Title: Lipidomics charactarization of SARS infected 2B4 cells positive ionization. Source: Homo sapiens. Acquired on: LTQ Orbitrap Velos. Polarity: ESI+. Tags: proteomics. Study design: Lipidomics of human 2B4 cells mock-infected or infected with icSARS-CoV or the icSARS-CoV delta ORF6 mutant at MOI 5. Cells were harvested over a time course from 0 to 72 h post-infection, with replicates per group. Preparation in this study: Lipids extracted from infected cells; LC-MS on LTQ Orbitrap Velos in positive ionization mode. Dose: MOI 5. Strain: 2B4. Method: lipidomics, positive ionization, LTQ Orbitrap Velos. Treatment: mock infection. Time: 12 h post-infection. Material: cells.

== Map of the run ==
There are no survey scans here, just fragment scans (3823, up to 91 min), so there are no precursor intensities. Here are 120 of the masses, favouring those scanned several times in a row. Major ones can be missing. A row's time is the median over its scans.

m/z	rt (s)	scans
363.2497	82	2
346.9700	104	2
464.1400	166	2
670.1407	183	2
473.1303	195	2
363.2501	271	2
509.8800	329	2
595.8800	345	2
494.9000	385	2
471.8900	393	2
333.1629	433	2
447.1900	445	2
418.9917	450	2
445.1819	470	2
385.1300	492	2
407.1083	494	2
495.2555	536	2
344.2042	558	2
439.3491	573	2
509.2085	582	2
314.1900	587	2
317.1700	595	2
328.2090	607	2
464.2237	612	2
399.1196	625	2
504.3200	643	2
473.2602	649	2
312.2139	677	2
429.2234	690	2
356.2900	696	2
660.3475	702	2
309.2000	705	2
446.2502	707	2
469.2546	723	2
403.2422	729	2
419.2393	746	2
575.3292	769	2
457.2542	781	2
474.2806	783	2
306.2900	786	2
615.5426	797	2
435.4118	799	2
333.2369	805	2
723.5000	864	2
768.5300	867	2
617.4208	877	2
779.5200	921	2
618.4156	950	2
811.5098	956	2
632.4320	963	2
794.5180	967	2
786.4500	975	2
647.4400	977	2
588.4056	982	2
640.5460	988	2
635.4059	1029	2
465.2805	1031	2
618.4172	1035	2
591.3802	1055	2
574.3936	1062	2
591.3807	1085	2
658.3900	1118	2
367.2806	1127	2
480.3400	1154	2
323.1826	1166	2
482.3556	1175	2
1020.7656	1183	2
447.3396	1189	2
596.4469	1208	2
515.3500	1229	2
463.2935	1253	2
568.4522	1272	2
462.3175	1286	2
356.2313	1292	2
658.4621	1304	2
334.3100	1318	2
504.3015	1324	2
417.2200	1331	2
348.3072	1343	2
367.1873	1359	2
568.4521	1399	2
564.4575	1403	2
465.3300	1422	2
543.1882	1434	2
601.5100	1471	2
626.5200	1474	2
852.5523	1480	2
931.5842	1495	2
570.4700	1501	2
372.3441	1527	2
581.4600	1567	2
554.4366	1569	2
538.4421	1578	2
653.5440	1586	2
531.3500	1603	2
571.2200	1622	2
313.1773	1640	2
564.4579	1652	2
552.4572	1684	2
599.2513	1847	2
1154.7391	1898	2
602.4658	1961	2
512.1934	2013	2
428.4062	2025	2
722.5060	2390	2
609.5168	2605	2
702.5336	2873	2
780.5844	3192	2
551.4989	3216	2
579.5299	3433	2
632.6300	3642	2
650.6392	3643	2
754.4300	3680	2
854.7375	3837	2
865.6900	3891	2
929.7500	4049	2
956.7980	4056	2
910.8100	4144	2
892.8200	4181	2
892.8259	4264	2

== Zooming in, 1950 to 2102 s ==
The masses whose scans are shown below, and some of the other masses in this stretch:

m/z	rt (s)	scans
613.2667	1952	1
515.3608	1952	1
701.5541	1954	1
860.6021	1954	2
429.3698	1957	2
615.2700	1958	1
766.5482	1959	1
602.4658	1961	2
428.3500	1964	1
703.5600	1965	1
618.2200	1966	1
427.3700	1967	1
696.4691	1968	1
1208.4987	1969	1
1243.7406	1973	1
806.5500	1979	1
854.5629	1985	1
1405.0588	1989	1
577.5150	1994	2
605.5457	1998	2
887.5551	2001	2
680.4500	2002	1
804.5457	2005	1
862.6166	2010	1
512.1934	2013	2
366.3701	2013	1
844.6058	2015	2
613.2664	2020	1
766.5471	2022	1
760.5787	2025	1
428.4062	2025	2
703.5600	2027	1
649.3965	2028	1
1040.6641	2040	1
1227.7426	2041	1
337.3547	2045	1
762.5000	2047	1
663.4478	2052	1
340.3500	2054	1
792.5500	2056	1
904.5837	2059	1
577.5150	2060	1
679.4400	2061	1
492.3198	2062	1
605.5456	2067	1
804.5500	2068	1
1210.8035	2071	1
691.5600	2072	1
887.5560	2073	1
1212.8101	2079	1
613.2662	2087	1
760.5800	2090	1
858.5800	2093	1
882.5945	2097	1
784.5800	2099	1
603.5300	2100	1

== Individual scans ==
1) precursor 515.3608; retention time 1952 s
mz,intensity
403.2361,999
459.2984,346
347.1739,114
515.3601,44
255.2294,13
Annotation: [M+H]+ of C32H51O3P; a weak lead is Irgafos 38, CCOP(Oc1c(C)cc(C(C)(C)C)cc1C(C)(C)C)Oc1c(C)cc(C(C)(C)C)cc1C(C)(C)C or something close to it.
Candidates for C32H51O3P [M+H]+, with the chance of each:
  Irgafos 38, CCOP(Oc1c(C)cc(C(C)(C)C)cc1C(C)(C)C)Oc1c(C)cc(C(C)(C)C)cc1C(C)(C)C (0.21)
  CCCCOP(Oc1ccc(C(C)(C)C)cc1C(C)(C)C)Oc1ccc(C(C)(C)C)cc1C(C)(C)C (in silico) (0.07)
  tert-butyl bis(2,4-ditert-butylphenyl) phosphite, CC(C)(C)OP(Oc1ccc(C(C)(C)C)cc1C(C)(C)C)Oc1ccc(C(C)(C)C)cc1C(C)(C)C (0.07)
  other (0.65)
Assigned peaks:
  m/z 347.1739 C20H28O3P+ (C12H24 lost)
  m/z 403.2361 C24H36O3P+ (C8H16 lost)
  m/z 459.2984 C28H44O3P+ (C4H8 lost)
  m/z 515.3601 C32H52O3P+ (precursor)

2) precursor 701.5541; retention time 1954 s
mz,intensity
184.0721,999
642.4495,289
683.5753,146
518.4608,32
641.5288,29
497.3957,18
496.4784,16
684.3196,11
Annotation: Fragments are those of a sphingomyelin. Mass fits SM 34:2;O2, C39H77N2O6P, as [M+H]+. Only the total of carbons and double bonds is known.
Assigned peaks:
  m/z 184.0721 C5H15NO4P+

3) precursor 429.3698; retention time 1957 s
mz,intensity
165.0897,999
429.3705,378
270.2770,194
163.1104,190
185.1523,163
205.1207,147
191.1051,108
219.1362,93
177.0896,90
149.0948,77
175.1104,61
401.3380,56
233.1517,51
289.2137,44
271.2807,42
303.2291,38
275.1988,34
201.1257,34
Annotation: Composition C29H49O2+; not identified further.
Assigned peaks:
  m/z 149.0948 C10H13O+
  m/z 163.1104 C11H15O+
  m/z 165.0897 C10H13O2+
  m/z 175.1104 C12H15O+
  m/z 177.0896 C11H13O2+
  m/z 185.1523 C11H21O2+
  m/z 191.1051 C12H15O2+
  m/z 205.1207 C13H17O2+
  m/z 219.1362 C14H19O2+
  m/z 233.1517 C15H21O2+ (C14H28 lost)
  m/z 289.2137 C19H29O2+ (C10H20 lost)
  m/z 401.3380 C27H45O2+ (C2H4 lost)
  m/z 429.3705 C29H49O2+ (precursor)

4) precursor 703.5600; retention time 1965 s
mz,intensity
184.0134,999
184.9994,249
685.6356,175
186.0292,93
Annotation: A weak lead: SM 34:2;O2, C39H77N2O6P, [M+H]+. What was isolated is the M+2 isotope of that ion.

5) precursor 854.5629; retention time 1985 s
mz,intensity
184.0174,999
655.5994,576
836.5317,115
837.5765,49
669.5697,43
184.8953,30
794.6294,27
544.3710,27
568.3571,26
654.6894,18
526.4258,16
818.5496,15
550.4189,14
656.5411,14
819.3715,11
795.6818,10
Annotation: Ion formula probably C50H81NO8P+. This scan alone may not settle the call.

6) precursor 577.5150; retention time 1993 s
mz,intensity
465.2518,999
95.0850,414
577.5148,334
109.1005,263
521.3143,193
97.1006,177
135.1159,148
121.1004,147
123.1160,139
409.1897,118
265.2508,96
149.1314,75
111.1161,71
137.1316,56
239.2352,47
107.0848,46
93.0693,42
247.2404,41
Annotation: Ion formula probably C37H69O4+.

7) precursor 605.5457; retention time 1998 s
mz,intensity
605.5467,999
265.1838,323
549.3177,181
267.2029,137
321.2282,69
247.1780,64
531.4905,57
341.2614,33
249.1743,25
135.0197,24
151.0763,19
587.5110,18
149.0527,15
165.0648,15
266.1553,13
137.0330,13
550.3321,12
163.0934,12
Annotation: Composition C39H73O4+; not identified further. This scan alone may not settle the call.

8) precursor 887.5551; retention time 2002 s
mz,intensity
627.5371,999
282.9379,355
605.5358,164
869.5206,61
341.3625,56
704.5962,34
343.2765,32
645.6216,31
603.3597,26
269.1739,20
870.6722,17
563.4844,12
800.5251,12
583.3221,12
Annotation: Composition C45H85NaO13P+; not identified further. This scan alone may not settle the call.

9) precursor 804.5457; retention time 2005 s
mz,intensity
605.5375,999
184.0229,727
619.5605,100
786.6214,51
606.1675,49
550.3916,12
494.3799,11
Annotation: Likely formula C46H78NO8P ([M+H]+, ion C46H79NO8P+). This scan alone may not settle the call.
Assigned peaks:
  m/z 184.0229 C7H6NO5+
  m/z 619.5605 C40H75O4+ (C6H4NO4P lost)

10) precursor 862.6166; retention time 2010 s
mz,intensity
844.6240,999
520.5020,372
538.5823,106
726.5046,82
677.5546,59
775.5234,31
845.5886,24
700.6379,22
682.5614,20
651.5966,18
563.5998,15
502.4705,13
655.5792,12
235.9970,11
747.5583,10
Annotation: Ion formula probably C46H88NO13+. Some main peaks are unassigned, so the spectrum may be mixed.

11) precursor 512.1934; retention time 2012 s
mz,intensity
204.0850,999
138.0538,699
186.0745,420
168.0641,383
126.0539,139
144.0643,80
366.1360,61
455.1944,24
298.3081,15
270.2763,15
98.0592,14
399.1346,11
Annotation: [M+H-H2O]+ of C20H35NO15; a weak lead is globo-H, CC(=O)NC1C(O)OC(CO)C(O)C1OC1OC(CO)C(O)C(O)C1OC1OC(C)C(O)C(O)C1O or something close to it.
Candidates for C20H35NO15 [M+H-H2O]+, with the chance of each:
  globo-H, CC(=O)NC1C(O)OC(CO)C(O)C1OC1OC(CO)C(O)C(O)C1OC1OC(C)C(O)C(O)C1O (0.27)
  Glycan Le-X Trisaccharide, CC(=O)NC1C(O)OC(CO)C(OC2OC(CO)C(O)C(O)C2O)C1OC1OC(C)C(O)C(O)C1O (0.08)
  Glycan Le-A Trisaccharide, CC(=O)NC1C(O)OC(CO)C(OC2OC(C)C(O)C(O)C2O)C1OC1OC(CO)C(O)C(O)C1O (0.06)
  other (0.59)
Assigned peaks:
  m/z 126.0539 C6H8NO2+
  m/z 138.0538 C7H8NO2+
  m/z 144.0643 C6H10NO3+
  m/z 168.0641 C8H10NO3+
  m/z 186.0745 C8H12NO4+
  m/z 204.0850 C8H14NO5+
  m/z 366.1360 C14H24NO10+ (C6H10O4 lost)

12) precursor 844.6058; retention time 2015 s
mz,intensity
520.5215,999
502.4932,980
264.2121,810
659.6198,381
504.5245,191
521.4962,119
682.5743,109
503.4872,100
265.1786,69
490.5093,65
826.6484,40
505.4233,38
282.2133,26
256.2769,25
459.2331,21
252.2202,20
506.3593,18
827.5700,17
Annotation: Composition C46H86NO12+; not identified further. This scan alone may not settle the call.

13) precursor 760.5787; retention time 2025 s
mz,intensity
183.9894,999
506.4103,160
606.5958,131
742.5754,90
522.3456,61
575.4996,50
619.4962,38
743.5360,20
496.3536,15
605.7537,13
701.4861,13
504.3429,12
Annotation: Composition C42H83NO8P+; not identified further. This scan alone may not settle the call.

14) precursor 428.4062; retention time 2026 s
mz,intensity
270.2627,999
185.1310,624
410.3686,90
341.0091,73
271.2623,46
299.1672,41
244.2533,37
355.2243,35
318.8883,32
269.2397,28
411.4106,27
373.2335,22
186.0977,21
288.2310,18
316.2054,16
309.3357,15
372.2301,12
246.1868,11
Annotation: Composition C26H54NO3+; not identified further. This scan alone may not settle the call.

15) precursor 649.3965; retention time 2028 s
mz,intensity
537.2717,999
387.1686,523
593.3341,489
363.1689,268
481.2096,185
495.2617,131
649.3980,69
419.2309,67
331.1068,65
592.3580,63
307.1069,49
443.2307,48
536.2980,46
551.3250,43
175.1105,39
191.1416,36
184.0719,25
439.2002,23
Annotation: Ranked ion formulas (unconfirmed): C40H58O5P+, score 0.39; C30H57N4O11+, score 0.15. Precursor loses C4H8 to 593.3341.

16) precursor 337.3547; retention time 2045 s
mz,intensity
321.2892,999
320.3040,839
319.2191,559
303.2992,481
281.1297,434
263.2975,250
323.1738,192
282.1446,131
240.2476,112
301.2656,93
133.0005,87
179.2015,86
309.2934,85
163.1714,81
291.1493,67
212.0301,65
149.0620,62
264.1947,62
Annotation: Ion formula probably C22H45N2+. This scan alone may not settle the call. Some main peaks are unassigned, so the spectrum may be mixed.

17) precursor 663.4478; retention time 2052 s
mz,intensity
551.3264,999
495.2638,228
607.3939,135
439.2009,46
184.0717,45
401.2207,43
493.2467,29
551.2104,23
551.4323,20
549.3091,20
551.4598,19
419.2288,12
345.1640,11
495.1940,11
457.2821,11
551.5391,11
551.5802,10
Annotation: [M+H]+ of C42H63O4P; probably Tris(2,4-di-tert-butylphenyl)phosphate, CC(C)(C)c1ccc(OP(=O)(Oc2ccc(C(C)(C)C)cc2C(C)(C)C)Oc2ccc(C(C)(C)C)cc2C(C)(C)C)c(C(C)(C)C)c1 or a near isomer. Class: Organic phosphoric acids and derivatives.
Candidates for C42H63O4P [M+H]+, with the chance of each:
  Tris(2,4-di-tert-butylphenyl)phosphate, CC(C)(C)c1ccc(OP(=O)(Oc2ccc(C(C)(C)C)cc2C(C)(C)C)Oc2ccc(C(C)(C)C)cc2C(C)(C)C)c(C(C)(C)C)c1 (0.39)
  tris(3,5-ditert-butylphenyl) phosphate, CC(C)(C)c1cc(OP(=O)(Oc2cc(C(C)(C)C)cc(C(C)(C)C)c2)Oc2cc(C(C)(C)C)cc(C(C)(C)C)c2)cc(C(C)(C)C)c1 (0.04)
  other (0.57)
Assigned peaks:
  m/z 401.2207 C24H34O3P+
  m/z 439.2009 C26H32O4P+
  m/z 495.2638 C30H40O4P+ (C12H24 lost)
  m/z 551.3264 C34H48O4P+ (C8H16 lost)

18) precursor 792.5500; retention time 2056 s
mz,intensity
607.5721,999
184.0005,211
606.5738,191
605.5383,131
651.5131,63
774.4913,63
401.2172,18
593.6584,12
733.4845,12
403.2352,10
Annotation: Ion formula probably C45H79NO8P+. This scan alone may not settle the call.

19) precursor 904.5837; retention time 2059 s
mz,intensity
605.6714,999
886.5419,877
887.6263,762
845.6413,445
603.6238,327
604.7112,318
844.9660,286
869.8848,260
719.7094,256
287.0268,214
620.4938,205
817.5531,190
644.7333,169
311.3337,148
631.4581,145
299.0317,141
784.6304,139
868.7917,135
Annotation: Ion formula probably C47H87NO13P+. Some main peaks are unassigned, so the spectrum may be mixed.

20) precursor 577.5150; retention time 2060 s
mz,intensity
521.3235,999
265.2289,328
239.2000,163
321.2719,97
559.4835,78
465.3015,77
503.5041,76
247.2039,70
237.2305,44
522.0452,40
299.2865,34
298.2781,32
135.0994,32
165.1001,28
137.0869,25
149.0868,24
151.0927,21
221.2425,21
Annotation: Composition C37H69O4+; not identified further. This scan alone may not settle the call.

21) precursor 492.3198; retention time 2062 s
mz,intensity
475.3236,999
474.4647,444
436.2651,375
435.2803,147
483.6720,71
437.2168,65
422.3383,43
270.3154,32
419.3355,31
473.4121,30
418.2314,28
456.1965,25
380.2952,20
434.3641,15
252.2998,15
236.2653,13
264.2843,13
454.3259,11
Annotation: Ion formula probably C28H47NO4P+. This ion alone may not settle the call.

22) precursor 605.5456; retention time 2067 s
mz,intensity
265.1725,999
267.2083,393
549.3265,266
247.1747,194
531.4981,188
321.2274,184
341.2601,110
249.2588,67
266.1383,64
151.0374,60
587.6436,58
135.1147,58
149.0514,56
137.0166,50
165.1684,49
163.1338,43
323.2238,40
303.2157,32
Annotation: Ion formula probably C39H73O4+. This scan alone may not settle the call.

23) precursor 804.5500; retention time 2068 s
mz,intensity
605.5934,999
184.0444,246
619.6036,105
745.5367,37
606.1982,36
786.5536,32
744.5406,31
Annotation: Ion formula probably C46H79NO8P+.

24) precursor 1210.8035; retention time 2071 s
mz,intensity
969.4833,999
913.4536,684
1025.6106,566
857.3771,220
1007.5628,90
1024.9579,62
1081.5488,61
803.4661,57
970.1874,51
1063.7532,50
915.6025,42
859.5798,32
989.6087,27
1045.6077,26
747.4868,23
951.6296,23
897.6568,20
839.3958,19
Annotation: Ion formula probably C61H109N11NaO12+. Some main peaks are unassigned, so the spectrum may be mixed.

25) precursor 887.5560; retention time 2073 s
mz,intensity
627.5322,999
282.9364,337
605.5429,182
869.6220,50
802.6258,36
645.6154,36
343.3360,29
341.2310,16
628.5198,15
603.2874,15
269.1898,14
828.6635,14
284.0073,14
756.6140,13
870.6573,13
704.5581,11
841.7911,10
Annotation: Likely formula C45H85O13P ([M+Na]+, ion C45H85NaO13P+). This scan alone may not settle the call.
Assigned peaks:
  m/z 605.5429 C37H74NaO4+
  m/z 627.5322 C41H71O4+

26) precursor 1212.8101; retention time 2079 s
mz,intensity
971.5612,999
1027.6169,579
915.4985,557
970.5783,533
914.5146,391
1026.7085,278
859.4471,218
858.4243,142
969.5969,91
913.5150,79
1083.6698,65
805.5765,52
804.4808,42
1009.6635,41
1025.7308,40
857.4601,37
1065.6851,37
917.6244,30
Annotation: Ion formula probably C61H109N11NaO12+. What was isolated is the M+2 isotope of that ion.

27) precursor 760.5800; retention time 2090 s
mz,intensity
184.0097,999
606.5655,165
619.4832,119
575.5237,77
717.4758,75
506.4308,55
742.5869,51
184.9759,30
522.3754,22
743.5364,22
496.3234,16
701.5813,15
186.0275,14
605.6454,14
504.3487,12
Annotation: Ion formula probably C42H83NO8P+. This scan alone may not settle the call.

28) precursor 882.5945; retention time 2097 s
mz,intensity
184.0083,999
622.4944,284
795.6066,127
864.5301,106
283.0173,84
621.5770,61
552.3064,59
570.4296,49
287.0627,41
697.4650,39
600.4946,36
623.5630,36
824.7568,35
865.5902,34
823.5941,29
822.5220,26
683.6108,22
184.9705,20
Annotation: Ion formula probably C52H85NO8P+.

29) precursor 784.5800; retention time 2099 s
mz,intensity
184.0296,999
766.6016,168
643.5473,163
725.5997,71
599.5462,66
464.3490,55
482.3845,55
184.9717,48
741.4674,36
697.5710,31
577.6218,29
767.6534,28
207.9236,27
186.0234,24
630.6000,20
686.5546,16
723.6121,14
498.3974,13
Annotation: Ion formula probably C44H83NO8P+. This scan alone may not settle the call.
Assigned peaks:
  m/z 599.5462 C37H76O3P+ (C7H7NO5 lost)

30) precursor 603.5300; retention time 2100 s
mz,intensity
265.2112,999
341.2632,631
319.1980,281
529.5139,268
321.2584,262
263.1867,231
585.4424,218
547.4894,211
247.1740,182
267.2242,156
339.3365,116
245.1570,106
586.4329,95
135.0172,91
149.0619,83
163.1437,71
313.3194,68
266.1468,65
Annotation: Ion formula probably C39H71O4+. This scan alone may not settle the call.

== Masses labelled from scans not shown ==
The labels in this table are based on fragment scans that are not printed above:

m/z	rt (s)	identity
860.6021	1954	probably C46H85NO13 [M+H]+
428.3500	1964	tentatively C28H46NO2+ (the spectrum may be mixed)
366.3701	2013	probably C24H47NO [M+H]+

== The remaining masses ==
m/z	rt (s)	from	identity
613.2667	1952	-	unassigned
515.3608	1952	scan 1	tentatively Irgafos 38 or an isomer, C32H51O3P [M+H]+, usually a lab contaminant
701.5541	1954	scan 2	SM 34:2;O2, C39H77N2O6P [M+H]+
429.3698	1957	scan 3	C29H49O2+
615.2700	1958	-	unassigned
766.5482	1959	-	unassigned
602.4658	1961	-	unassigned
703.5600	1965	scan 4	perhaps an isotope peak of C39H78N2O6P+
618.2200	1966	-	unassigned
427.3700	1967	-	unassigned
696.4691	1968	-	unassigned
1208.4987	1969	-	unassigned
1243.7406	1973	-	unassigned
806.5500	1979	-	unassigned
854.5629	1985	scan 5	tentatively C50H81NO8P+
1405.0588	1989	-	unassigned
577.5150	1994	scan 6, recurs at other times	tentatively C37H69O4+ (perhaps background, or a peak's tail)
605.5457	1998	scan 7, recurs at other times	probably C39H73O4+ (perhaps background, or a peak's tail)
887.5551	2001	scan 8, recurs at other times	probably C45H85NaO13P+ (perhaps background, or a peak's tail)
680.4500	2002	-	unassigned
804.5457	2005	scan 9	probably C46H78NO8P [M+H]+
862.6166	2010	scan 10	tentatively C46H88NO13+ (the spectrum may be mixed)
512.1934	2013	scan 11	tentatively globo-H or an isomer, C20H35NO15 [M+H-H2O]+
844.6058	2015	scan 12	probably C46H86NO12+
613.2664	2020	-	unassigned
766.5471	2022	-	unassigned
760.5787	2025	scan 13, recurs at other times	probably C42H83NO8P+ (perhaps background, or a peak's tail)
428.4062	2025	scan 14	probably C26H54NO3+
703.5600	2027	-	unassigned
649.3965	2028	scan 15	unassigned
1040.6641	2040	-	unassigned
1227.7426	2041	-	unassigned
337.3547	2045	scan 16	tentatively C22H45N2+ (the spectrum may be mixed)
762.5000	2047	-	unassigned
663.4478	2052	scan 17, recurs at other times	likely Tris(2,4-di-tert-butylphenyl)phosphate or an isomer, C42H63O4P [M+H]+, usually a lab contaminant (perhaps background, or a peak's tail)
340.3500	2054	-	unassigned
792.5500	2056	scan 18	tentatively C45H79NO8P+
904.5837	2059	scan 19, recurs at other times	tentatively C47H87NO13P+ (the spectrum may be mixed) (perhaps background, or a peak's tail)
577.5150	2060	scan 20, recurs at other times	probably C37H69O4+ (perhaps background, or a peak's tail)
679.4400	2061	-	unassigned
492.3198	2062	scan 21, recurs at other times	tentatively C28H47NO4P+ (perhaps background, or a peak's tail)
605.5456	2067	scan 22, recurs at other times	tentatively C39H73O4+ (perhaps background, or a peak's tail)
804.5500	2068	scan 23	tentatively C46H79NO8P+
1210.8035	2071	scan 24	tentatively C61H109N11NaO12+ (the spectrum may be mixed)
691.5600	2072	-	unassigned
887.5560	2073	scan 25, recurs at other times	probably C45H85O13P [M+Na]+ (perhaps background, or a peak's tail)
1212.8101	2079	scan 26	perhaps an isotope peak of C61H109N11NaO12+
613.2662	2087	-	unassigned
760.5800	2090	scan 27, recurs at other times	tentatively C42H83NO8P+ (perhaps background, or a peak's tail)
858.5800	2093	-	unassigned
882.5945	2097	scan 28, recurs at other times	tentatively C52H85NO8P+ (perhaps background, or a peak's tail)
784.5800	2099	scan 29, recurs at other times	tentatively C44H83NO8P+ (perhaps background, or a peak's tail)
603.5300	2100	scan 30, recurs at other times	tentatively C39H71O4+ (perhaps background, or a peak's tail)